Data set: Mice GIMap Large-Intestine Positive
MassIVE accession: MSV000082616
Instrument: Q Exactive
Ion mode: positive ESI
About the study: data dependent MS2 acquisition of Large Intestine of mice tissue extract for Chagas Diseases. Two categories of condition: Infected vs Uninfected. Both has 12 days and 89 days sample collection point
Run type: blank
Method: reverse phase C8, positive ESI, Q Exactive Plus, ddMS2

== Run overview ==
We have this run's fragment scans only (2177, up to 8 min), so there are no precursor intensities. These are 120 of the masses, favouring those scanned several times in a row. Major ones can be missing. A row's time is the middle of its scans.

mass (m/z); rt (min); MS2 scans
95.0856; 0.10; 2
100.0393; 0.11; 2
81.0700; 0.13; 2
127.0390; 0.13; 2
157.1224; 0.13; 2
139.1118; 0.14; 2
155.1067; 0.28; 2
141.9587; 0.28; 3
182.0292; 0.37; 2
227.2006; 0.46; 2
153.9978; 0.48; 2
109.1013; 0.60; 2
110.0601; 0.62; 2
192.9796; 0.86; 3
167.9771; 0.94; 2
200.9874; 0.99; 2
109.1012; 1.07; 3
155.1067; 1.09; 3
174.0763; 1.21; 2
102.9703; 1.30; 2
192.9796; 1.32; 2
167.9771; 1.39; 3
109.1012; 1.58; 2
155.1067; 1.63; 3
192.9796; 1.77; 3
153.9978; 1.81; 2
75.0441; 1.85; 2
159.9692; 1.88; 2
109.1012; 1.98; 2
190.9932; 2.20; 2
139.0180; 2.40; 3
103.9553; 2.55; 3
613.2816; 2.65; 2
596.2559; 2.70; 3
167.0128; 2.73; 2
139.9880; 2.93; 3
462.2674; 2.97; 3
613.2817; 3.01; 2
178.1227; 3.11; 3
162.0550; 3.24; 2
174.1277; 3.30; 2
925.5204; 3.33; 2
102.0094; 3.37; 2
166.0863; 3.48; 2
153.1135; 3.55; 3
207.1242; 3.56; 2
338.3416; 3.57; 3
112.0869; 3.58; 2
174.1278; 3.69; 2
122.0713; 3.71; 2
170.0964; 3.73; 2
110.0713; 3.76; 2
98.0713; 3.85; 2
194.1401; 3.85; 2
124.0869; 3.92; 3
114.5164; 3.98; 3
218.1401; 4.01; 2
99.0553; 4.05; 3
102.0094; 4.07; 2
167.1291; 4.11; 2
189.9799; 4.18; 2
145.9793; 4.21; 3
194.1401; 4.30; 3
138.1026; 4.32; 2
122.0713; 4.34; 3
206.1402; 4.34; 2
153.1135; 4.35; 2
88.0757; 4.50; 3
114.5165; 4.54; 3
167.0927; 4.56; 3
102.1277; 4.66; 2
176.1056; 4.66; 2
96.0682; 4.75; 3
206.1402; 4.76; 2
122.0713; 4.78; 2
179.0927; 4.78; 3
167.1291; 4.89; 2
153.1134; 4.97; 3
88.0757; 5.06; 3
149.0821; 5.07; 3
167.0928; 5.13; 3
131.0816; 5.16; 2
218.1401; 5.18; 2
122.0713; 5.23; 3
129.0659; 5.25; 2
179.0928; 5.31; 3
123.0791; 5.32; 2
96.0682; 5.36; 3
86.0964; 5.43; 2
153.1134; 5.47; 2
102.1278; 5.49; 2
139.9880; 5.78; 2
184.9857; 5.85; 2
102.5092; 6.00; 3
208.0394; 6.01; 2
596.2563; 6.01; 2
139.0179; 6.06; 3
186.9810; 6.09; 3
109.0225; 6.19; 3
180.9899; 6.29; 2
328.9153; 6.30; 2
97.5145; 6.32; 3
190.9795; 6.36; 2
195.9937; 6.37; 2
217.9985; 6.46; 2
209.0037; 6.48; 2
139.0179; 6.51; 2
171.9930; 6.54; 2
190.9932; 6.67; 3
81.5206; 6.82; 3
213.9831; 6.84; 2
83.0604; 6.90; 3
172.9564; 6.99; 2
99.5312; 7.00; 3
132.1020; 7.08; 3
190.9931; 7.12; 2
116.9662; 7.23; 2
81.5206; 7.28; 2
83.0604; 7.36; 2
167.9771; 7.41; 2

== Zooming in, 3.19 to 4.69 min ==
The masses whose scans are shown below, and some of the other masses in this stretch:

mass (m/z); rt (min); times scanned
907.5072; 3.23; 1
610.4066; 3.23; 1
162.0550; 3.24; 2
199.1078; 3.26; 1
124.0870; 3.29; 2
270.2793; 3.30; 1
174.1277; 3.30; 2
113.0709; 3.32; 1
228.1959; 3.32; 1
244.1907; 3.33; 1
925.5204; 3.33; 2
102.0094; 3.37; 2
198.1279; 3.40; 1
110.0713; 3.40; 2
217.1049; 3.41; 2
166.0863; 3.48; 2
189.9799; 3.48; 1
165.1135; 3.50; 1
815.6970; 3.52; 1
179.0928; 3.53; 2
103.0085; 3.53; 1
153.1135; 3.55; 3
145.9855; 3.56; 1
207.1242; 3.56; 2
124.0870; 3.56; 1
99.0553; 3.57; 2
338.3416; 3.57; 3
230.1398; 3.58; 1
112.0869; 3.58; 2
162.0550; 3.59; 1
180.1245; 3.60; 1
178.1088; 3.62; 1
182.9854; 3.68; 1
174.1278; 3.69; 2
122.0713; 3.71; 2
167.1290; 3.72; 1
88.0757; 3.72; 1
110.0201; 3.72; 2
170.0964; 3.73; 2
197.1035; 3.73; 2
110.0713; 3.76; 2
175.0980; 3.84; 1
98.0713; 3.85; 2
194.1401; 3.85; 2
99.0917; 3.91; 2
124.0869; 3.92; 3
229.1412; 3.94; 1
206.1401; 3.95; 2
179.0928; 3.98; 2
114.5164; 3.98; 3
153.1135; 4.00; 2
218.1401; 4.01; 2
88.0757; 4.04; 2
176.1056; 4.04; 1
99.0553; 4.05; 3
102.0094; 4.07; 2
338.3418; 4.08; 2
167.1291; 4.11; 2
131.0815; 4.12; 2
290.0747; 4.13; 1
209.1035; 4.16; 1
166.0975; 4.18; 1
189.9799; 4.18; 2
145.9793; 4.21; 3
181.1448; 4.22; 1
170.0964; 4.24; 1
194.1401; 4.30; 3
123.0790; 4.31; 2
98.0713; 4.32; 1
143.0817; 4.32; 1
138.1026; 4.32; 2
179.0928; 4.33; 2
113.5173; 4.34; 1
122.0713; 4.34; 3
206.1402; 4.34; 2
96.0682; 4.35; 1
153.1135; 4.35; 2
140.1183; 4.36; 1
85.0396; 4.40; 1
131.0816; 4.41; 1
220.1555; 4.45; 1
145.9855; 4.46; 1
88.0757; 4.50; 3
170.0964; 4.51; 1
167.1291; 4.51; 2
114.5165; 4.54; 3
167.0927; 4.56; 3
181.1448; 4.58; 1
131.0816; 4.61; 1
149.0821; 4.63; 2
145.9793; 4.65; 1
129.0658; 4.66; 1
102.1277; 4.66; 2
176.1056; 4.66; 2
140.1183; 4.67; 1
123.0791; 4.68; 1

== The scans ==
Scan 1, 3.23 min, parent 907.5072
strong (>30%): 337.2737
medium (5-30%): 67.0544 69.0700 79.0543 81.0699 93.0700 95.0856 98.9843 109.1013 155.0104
Fragments with one fitting formula: 109.1013 C8H13+, 95.0856 C7H11+, 93.0700 C7H9+, 81.0699 C6H9+, 79.0543 C6H7+, 69.0700 C5H9+, 67.0544 C5H7+.

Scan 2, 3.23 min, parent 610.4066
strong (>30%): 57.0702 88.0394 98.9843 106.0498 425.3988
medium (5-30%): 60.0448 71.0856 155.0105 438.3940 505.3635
Lipid LPS 24:0 (C30H60NO9P, [M+H]+); chains and positions are not fixed. Estimated probability 0.95.
Fragment ions: 57.0702 C4H9+; 60.0448 C2H6NO+; 71.0856 C5H11+; 88.0394 C3H6NO2+; 98.9843 H4O4P+; 106.0498 C3H8NO3+; 155.0105 C3H8O5P+; 425.3988 C27H53O3+ (C3H8NO6P lost); 438.3940 C27H52NO3+ (C3H9O6P lost)

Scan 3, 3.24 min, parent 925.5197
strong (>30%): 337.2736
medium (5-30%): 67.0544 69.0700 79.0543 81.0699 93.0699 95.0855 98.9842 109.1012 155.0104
Tentative composition C45H83O15P2+. Estimated probability 0.69.
Fragment ions: 67.0544 C5H7+; 69.0700 C5H9+; 79.0543 C6H7+; 81.0699 C6H9+; 93.0699 C7H9+; 95.0855 C7H11+; 98.9842 H4O4P+; 109.1012 C8H13+; 155.0104 C3H8O5P+; 337.2736 C21H37O3+

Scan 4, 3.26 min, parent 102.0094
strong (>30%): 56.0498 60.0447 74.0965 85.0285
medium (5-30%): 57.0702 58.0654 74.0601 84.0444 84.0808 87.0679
Unassigned.

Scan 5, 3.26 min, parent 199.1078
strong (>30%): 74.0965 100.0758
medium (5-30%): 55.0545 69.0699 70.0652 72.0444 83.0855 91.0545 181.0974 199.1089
The ion is C9H15N2O3+. Estimated probability 0.99.
Fragment ions: 55.0545 C4H7+ (C5H8N2O3 lost); 69.0699 C5H9+ (C4H6N2O3 lost); 70.0652 C4H8N+ (C5H7NO3 lost); 72.0444 C3H6NO+ (C6H9NO2 lost); 74.0965 C4H12N+ (C5H3NO3 lost); 83.0855 C6H11+ (C3H4N2O3 lost); 91.0545 C7H7+ (C2H8N2O3 lost); 100.0758 C5H10NO+ (C4H5NO2 lost); 181.0974 C9H13N2O2+ (H2O lost); 199.1089 C9H15N2O3+ (precursor)

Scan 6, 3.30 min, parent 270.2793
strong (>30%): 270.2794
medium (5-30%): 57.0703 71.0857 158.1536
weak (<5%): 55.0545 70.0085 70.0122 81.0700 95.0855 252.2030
C17H36NO+; most likely C17H35NO as [M+H]+. No structure assigned. Estimated probability 0.93.
Ranked candidates for C17H35NO [M+H]+: N,N-bis(2-ethylhexyl)formamide, CCCCC(CC)CN(C=O)CC(CC)CCCC: 0.28; N,N-dioctylformamide, CCCCCCCCN(C=O)CCCCCCCC: 0.06; N-octylnonanamide, CCCCCCCCNC(=O)CCCCCCCC: 0.04; other: 0.62
Fragment ions: 55.0545 C4H7+; 57.0703 C4H9+; 71.0857 C5H11+ (C12H25NO lost); 81.0700 C6H9+; 95.0855 C7H11+; 158.1536 C9H20NO+ (C8H16 lost); 270.2794 C17H36NO+ (precursor)

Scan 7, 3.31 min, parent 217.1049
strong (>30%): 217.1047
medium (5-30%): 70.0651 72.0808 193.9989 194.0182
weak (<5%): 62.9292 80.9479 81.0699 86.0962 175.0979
Fragments with one fitting formula: 86.0962 C5H12N+, 81.0699 C6H9+, 72.0808 C4H10N+, 70.0651 C4H8N+. Possible markers: 86.0962 (leucine or isoleucine immonium), 70.0651 (proline immonium).

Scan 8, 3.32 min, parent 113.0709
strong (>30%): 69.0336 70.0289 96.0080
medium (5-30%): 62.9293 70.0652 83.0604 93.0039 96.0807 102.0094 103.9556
C5H9N2O+; most likely C5H8N2O as [M+H]+. No structure assigned. Estimated probability 0.82.
Ranked candidates for C5H8N2O [M+H]+: 2H-pyrimidin-1-ylmethanol, OCN1C=CC=NC1: 0.15; 1H-pyrazin-4-ylmethanol, OCN1C=CNC=C1: 0.03; other: 0.82
Fragment ions: 69.0336 C4H5O+ (CH4N2 lost); 70.0289 C3H4NO+ (C2H5N lost); 70.0652 C4H8N+ (HNCO lost); 83.0604 C4H7N2+ (CH2O lost)

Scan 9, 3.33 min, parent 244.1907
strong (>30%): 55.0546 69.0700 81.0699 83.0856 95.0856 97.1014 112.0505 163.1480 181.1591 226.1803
The ion is C13H26NO3+. Estimated probability 1.00.
Fragment ions: 55.0546 C4H7+ (C9H19NO3 lost); 69.0700 C5H9+ (C8H17NO3 lost); 81.0699 C6H9+ (C7H17NO3 lost); 83.0856 C6H11+ (C7H15NO3 lost); 95.0856 C7H11+ (C6H15NO3 lost); 97.1014 C7H13+ (C6H13NO3 lost); 163.1480 C12H19+; 181.1591 C12H21O+ (CH5NO2 lost); 226.1803 C13H24NO2+ (H2O lost)

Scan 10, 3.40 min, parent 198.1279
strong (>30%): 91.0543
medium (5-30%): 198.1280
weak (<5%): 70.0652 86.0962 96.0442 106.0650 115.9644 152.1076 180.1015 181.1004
The ion is C14H16N+. Estimated probability 1.00. Class: Benzene and substituted derivatives.
Fragment ions: 91.0543 C7H7+ (C7H9N lost); 181.1004 C14H13+ (NH3 lost); 198.1280 C14H16N+ (precursor)

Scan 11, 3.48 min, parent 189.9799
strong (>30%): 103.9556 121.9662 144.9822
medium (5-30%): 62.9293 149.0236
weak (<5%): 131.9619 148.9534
Likely inorganic or metal-containing ion. Estimated probability 0.80.

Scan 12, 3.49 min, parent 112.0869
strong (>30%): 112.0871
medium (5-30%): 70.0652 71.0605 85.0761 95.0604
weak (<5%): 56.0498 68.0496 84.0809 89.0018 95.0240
The ion is C5H10N3+. Estimated probability 1.00.
Fragment ions: 56.0498 C3H6N+ (C2H4N2 lost); 68.0496 C4H6N+ (CH4N2 lost); 70.0652 C4H8N+ (CH2N2 lost); 71.0605 C3H7N2+ (C2H3N lost); 85.0761 C4H9N2+ (HCN lost); 95.0604 C5H7N2+ (NH3 lost); 112.0871 C5H10N3+ (precursor)

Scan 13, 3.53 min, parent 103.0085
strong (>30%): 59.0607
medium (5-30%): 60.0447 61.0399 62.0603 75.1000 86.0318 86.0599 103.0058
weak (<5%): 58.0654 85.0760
No annotation.

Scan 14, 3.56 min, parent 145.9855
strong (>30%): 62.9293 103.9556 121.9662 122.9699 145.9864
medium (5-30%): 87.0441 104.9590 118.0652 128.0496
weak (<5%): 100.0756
Likely inorganic or metal-containing ion. Estimated probability 0.80.

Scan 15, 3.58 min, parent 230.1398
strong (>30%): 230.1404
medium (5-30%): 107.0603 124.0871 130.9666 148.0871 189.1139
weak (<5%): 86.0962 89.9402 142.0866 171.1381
Tentative composition C12H16N5+. This scan alone may not settle the call. Estimated probability 0.73.
Fragment ions: 86.0962 C5H12N+ (C7H4N4 lost); 107.0603 C6H7N2+ (C6H9N3 lost); 124.0871 C6H10N3+ (C6H6N2 lost); 148.0871 C8H10N3+ (C4H6N2 lost); 189.1139 C10H13N4+ (C2H3N lost); 230.1404 C12H16N5+ (precursor)

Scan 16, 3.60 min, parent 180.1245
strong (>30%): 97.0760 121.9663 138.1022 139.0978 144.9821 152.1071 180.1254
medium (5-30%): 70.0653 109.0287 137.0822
The ion is C8H14N5+.

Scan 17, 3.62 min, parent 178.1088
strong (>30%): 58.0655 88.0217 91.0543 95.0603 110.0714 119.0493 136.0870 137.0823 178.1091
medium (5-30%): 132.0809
The ion is C8H12N5+. Estimated probability 1.00.
Fragment ions: 58.0655 C3H8N+ (C5H4N4 lost); 95.0603 C5H7N2+ (C3H5N3 lost); 110.0714 C5H8N3+ (C3H4N2 lost); 136.0870 C7H10N3+ (CH2N2 lost); 137.0823 C6H9N4+ (C2H3N lost); 178.1091 C8H12N5+ (precursor)

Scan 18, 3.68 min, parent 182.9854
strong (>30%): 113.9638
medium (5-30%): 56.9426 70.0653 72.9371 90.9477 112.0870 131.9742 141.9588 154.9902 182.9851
Likely inorganic or metal-containing ion. Estimated probability 0.80.

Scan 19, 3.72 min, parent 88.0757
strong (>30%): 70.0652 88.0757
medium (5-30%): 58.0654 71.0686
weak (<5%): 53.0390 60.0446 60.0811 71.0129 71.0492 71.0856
C4H10NO+; most likely C4H9NO as [M+H]+. No structure assigned. This scan alone may not settle the call. Estimated probability 0.91.
Ranked candidates for C4H9NO [M+H]+: 2-(1-Aziridinyl)ethanol, OCCN1CC1: 0.08; pyrrolidin-3-ol, OC1CCNC1: 0.04; other: 0.88
Fragment ions: 58.0654 C3H8N+ (CH2O lost); 60.0446 C2H6NO+ (C2H4 lost); 70.0652 C4H8N+ (H2O lost); 71.0492 C4H7O+ (NH3 lost); 88.0757 C4H10NO+ (precursor)

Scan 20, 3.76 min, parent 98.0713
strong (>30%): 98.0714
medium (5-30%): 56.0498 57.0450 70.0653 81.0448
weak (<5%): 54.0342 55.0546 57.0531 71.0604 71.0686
The ion is C4H8N3+. Estimated probability 1.00.
Fragment ions: 54.0342 C3H4N+ (CH4N2 lost); 56.0498 C3H6N+ (CH2N2 lost); 57.0450 C2H5N2+ (C2H3N lost); 71.0604 C3H7N2+ (HCN lost); 81.0448 C4H5N2+ (NH3 lost); 98.0714 C4H8N3+ (precursor)

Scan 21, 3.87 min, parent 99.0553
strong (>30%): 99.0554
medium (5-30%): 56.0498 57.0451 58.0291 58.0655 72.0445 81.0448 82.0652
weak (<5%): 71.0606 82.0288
The ion is C4H7N2O+. Estimated probability 1.00.
Fragment ions: 56.0498 C3H6N+ (HNCO lost); 57.0451 C2H5N2+ (C2H2O lost); 58.0291 C2H4NO+ (C2H3N lost); 71.0606 C3H7N2+ (CO lost); 72.0445 C3H6NO+ (HCN lost); 81.0448 C4H5N2+ (H2O lost); 82.0288 C4H4NO+ (NH3 lost); 99.0554 C4H7N2O+ (precursor)

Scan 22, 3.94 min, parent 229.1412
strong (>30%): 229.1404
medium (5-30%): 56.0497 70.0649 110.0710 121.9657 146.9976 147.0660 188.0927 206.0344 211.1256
Fragments with one fitting formula: 110.0710 C5H8N3+, 70.0649 C4H8N+, 56.0497 C3H6N+. Possible markers: 110.0710 (histidine immonium), 70.0649 (proline immonium).

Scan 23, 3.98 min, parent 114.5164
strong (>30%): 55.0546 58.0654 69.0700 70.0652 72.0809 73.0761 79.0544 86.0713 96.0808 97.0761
No annotation.

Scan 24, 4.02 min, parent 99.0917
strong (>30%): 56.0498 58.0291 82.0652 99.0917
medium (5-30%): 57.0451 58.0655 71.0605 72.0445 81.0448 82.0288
The ion is C5H11N2+. Estimated probability 0.99.
Fragment ions: 56.0498 C3H6N+ (C2H5N lost); 57.0451 C2H5N2+ (C3H6 lost); 58.0655 C3H8N+ (C2H3N lost); 71.0605 C3H7N2+ (C2H4 lost); 82.0652 C5H8N+ (NH3 lost); 99.0917 C5H11N2+ (precursor)

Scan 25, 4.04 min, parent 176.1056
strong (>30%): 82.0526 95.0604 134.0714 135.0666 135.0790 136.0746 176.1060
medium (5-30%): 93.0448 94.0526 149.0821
Fragments with one fitting formula: 149.0821 C7H9N4+, 135.0666 C6H7N4+, 134.0714 C7H8N3+.

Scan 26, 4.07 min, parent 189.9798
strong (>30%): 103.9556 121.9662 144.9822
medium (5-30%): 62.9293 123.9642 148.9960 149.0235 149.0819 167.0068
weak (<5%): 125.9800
Likely inorganic or metal-containing ion. This scan alone may not settle the call. Estimated probability 0.78.

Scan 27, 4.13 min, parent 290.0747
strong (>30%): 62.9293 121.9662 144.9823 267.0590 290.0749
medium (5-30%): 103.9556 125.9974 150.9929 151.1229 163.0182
No confident match or formula.

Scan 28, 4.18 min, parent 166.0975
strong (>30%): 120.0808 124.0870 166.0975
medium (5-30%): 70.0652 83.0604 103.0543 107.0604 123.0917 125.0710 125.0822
The ion is C8H12N3O+. Estimated probability 0.94.
Fragment ions: 70.0652 C4H8N+ (C4H4N2O lost); 83.0604 C4H7N2+ (C4H5NO lost); 107.0604 C6H7N2+ (C2H5NO lost); 123.0917 C7H11N2+ (HNCO lost); 124.0870 C6H10N3+ (C2H2O lost); 125.0710 C6H9N2O+ (C2H3N lost); 166.0975 C8H12N3O+ (precursor)

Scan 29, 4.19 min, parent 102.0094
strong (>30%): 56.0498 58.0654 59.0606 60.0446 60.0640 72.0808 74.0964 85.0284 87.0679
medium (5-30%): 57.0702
Not annotated.

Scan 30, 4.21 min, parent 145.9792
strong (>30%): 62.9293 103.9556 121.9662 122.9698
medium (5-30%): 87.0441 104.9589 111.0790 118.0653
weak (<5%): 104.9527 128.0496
Likely inorganic or metal-containing ion. Estimated probability 0.80.

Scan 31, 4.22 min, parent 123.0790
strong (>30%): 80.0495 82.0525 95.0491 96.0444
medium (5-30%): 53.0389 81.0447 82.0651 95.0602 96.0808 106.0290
Fragments with one fitting formula: 95.0602 C5H7N2+, 95.0491 C6H7O+, 82.0651 C5H8N+, 81.0447 C4H5N2+, 80.0495 C5H6N+, 53.0389 C4H5+.

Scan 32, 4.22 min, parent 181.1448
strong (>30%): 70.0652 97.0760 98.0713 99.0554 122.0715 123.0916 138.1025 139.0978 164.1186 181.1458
Tentative composition C9H17N4+. Estimated probability 0.68.
Fragment ions: 70.0652 C4H8N+ (C5H9N3 lost); 97.0760 C5H9N2+ (C4H8N2 lost); 98.0713 C4H8N3+ (C5H9N lost); 122.0715 C6H8N3+ (C3H9N lost); 123.0916 C7H11N2+ (C2H6N2 lost); 138.1025 C7H12N3+ (C2H5N lost); 139.0978 C6H11N4+ (C3H6 lost); 164.1186 C9H14N3+ (NH3 lost); 181.1458 C9H17N4+ (precursor)

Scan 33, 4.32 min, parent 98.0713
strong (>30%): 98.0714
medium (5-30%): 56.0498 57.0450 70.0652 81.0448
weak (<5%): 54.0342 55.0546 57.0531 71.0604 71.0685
The ion is C4H8N3+. Estimated probability 1.00.
Fragment ions: 54.0342 C3H4N+ (CH4N2 lost); 56.0498 C3H6N+ (CH2N2 lost); 57.0450 C2H5N2+ (C2H3N lost); 71.0604 C3H7N2+ (HCN lost); 81.0448 C4H5N2+ (NH3 lost); 98.0714 C4H8N3+ (precursor)

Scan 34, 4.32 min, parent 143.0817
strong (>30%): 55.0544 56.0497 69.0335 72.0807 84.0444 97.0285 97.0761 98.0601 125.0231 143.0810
C6H11N2O2+; most likely C6H10N2O2 as [M+H]+. No structure assigned. Estimated probability 0.82.
Ranked candidates: N-(1-acetamidoethenyl)acetamide, C=C(NC(C)=O)NC(C)=O as [M+H]+: 0.06; 2-acetamido-4-aminobutanoic acid, CC(=O)NC(CCN)C(=O)O as [M+H-H2O]+: 0.04; 2-acetamidobut-2-enamide, CC=C(NC(C)=O)C(N)=O as [M+H]+: 0.03; other: 0.87
Fragment ions: 55.0544 C4H7+ (C2H4N2O2 lost); 56.0497 C3H6N+ (C3H5NO2 lost); 69.0335 C4H5O+ (C2H6N2O lost); 72.0807 C4H10N+ (C2HNO2 lost); 84.0444 C4H6NO+ (C2H5NO lost); 97.0285 C5H5O2+ (CH6N2 lost); 97.0761 C5H9N2+ (CH2O2 lost); 98.0601 C5H8NO+ (CH3NO lost); 143.0810 C6H11N2O2+ (precursor)

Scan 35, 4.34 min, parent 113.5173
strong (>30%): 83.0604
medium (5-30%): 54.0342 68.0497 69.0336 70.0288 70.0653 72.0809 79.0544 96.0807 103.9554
Not annotated.

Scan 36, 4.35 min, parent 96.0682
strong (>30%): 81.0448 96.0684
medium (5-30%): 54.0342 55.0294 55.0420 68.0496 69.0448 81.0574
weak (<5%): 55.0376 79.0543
Fragments with one fitting formula: 81.0448 C4H5N2+, 69.0448 C3H5N2+, 68.0496 C4H6N+, 55.0294 C2H3N2+, 54.0342 C3H4N+.

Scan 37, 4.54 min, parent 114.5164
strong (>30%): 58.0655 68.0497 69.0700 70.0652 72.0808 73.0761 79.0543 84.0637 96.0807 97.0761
No confident match or formula.

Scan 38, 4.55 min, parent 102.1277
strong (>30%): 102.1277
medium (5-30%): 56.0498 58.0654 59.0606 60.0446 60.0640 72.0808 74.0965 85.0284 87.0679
[M+H]+ of C6H15N; best candidate, uncertain: Triethylamine, CCN(CC)CC.

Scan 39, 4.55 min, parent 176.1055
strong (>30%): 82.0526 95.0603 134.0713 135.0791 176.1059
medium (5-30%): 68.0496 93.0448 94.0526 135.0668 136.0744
Fragments with one fitting formula: 135.0668 C6H7N4+, 134.0713 C7H8N3+, 68.0496 C4H6N+.

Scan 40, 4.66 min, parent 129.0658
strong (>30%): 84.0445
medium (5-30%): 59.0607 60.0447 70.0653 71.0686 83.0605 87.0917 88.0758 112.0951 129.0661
The ion is C5H9N2O2+. Estimated probability 1.00. Class: Carboxylic acids and derivatives.
Ranked candidates for C5H10N2O3 [M+H-H2O]+: Glutamine, NC(=O)CCC(N)C(=O)O: 0.31; 2-acetamido-3-aminopropanoic acid, CC(=O)NC(CN)C(=O)O: 0.14; CC(=O)NCC(N)C(=O)O: 0.06; other: 0.49
Fragment ions: 59.0607 C2H7N2+ (C3H2O2 lost); 60.0447 C2H6NO+ (C3H3NO lost); 70.0653 C4H8N+ (CHNO2 lost); 83.0605 C4H7N2+ (CH2O2 lost); 84.0445 C4H6NO+ (CH3NO lost); 129.0661 C5H9N2O2+ (precursor)

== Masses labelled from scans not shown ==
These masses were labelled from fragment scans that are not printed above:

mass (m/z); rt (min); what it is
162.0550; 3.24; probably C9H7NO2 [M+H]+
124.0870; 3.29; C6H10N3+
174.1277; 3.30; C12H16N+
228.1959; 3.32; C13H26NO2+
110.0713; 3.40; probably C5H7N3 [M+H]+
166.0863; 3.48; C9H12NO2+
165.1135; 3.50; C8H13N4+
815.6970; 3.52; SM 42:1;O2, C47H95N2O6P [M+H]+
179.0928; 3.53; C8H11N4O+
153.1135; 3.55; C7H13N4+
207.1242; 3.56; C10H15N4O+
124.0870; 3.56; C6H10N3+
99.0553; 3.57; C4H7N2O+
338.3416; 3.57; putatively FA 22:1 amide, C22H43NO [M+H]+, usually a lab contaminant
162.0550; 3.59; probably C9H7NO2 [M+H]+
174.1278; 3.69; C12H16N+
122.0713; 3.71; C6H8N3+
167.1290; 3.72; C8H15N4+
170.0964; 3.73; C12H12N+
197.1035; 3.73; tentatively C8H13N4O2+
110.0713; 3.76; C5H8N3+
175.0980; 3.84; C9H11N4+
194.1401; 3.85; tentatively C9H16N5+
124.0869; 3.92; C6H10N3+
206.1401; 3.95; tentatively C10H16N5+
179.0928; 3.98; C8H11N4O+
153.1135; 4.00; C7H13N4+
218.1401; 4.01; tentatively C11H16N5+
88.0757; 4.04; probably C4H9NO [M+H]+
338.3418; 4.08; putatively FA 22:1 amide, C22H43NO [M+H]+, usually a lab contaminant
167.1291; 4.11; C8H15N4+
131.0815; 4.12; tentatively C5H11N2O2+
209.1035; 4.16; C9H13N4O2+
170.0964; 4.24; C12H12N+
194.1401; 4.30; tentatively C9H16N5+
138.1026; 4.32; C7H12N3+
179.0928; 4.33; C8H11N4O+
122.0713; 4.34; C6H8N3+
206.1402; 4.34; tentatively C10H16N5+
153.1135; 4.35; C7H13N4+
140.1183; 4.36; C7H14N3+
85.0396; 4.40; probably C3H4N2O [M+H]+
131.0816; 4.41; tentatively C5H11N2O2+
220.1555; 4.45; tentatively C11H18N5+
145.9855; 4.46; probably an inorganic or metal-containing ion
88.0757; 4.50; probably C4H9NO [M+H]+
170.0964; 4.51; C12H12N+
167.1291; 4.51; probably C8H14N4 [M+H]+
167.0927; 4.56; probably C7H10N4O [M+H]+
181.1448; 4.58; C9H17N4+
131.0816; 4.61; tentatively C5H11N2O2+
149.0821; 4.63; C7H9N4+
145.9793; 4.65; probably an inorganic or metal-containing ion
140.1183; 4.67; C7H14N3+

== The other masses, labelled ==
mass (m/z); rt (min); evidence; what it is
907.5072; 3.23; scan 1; not assigned
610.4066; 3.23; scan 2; LPS 24:0, C30H60NO9P [M+H]+
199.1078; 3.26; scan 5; C9H15N2O3+
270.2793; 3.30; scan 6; probably C17H35NO [M+H]+
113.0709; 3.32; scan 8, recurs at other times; probably C5H8N2O [M+H]+ (perhaps background, or a peak's tail)
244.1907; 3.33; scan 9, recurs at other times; C13H26NO3+ (perhaps background, or a peak's tail)
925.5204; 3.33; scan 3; tentatively C45H83O15P2+
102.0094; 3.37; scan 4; not assigned
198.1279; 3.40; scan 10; C14H16N+
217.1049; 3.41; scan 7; not assigned
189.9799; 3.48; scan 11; probably an inorganic or metal-containing ion
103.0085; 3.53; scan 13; not assigned
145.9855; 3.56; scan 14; probably an inorganic or metal-containing ion
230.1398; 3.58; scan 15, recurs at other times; tentatively C12H16N5+ (perhaps background, or a peak's tail)
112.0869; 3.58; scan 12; C5H10N3+
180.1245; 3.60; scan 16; probably C8H14N5+
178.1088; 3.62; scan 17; C8H12N5+
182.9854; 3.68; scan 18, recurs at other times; probably an inorganic or metal-containing ion (perhaps background, or a peak's tail)
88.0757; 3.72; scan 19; probably C4H9NO [M+H]+
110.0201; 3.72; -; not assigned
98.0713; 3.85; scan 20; C4H8N3+
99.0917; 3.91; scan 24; C5H11N2+
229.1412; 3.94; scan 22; not assigned
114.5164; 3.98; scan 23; not assigned
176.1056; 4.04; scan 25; not assigned
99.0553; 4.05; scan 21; C4H7N2O+
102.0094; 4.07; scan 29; not assigned
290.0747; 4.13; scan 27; not assigned
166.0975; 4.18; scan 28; C8H12N3O+
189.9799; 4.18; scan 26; probably an inorganic or metal-containing ion
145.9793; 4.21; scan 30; probably an inorganic or metal-containing ion
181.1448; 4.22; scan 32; tentatively C9H17N4+
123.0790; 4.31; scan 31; not assigned
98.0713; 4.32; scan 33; C4H8N3+
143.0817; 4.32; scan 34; probably C6H10N2O2 [M+H]+
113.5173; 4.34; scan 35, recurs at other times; not assigned (perhaps background, or a peak's tail)
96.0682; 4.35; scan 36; not assigned
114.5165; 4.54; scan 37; not assigned
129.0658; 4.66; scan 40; C5H9N2O2+
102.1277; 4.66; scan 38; tentatively Triethylamine, C6H15N [M+H]+, usually a lab contaminant
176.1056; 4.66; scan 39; not assigned
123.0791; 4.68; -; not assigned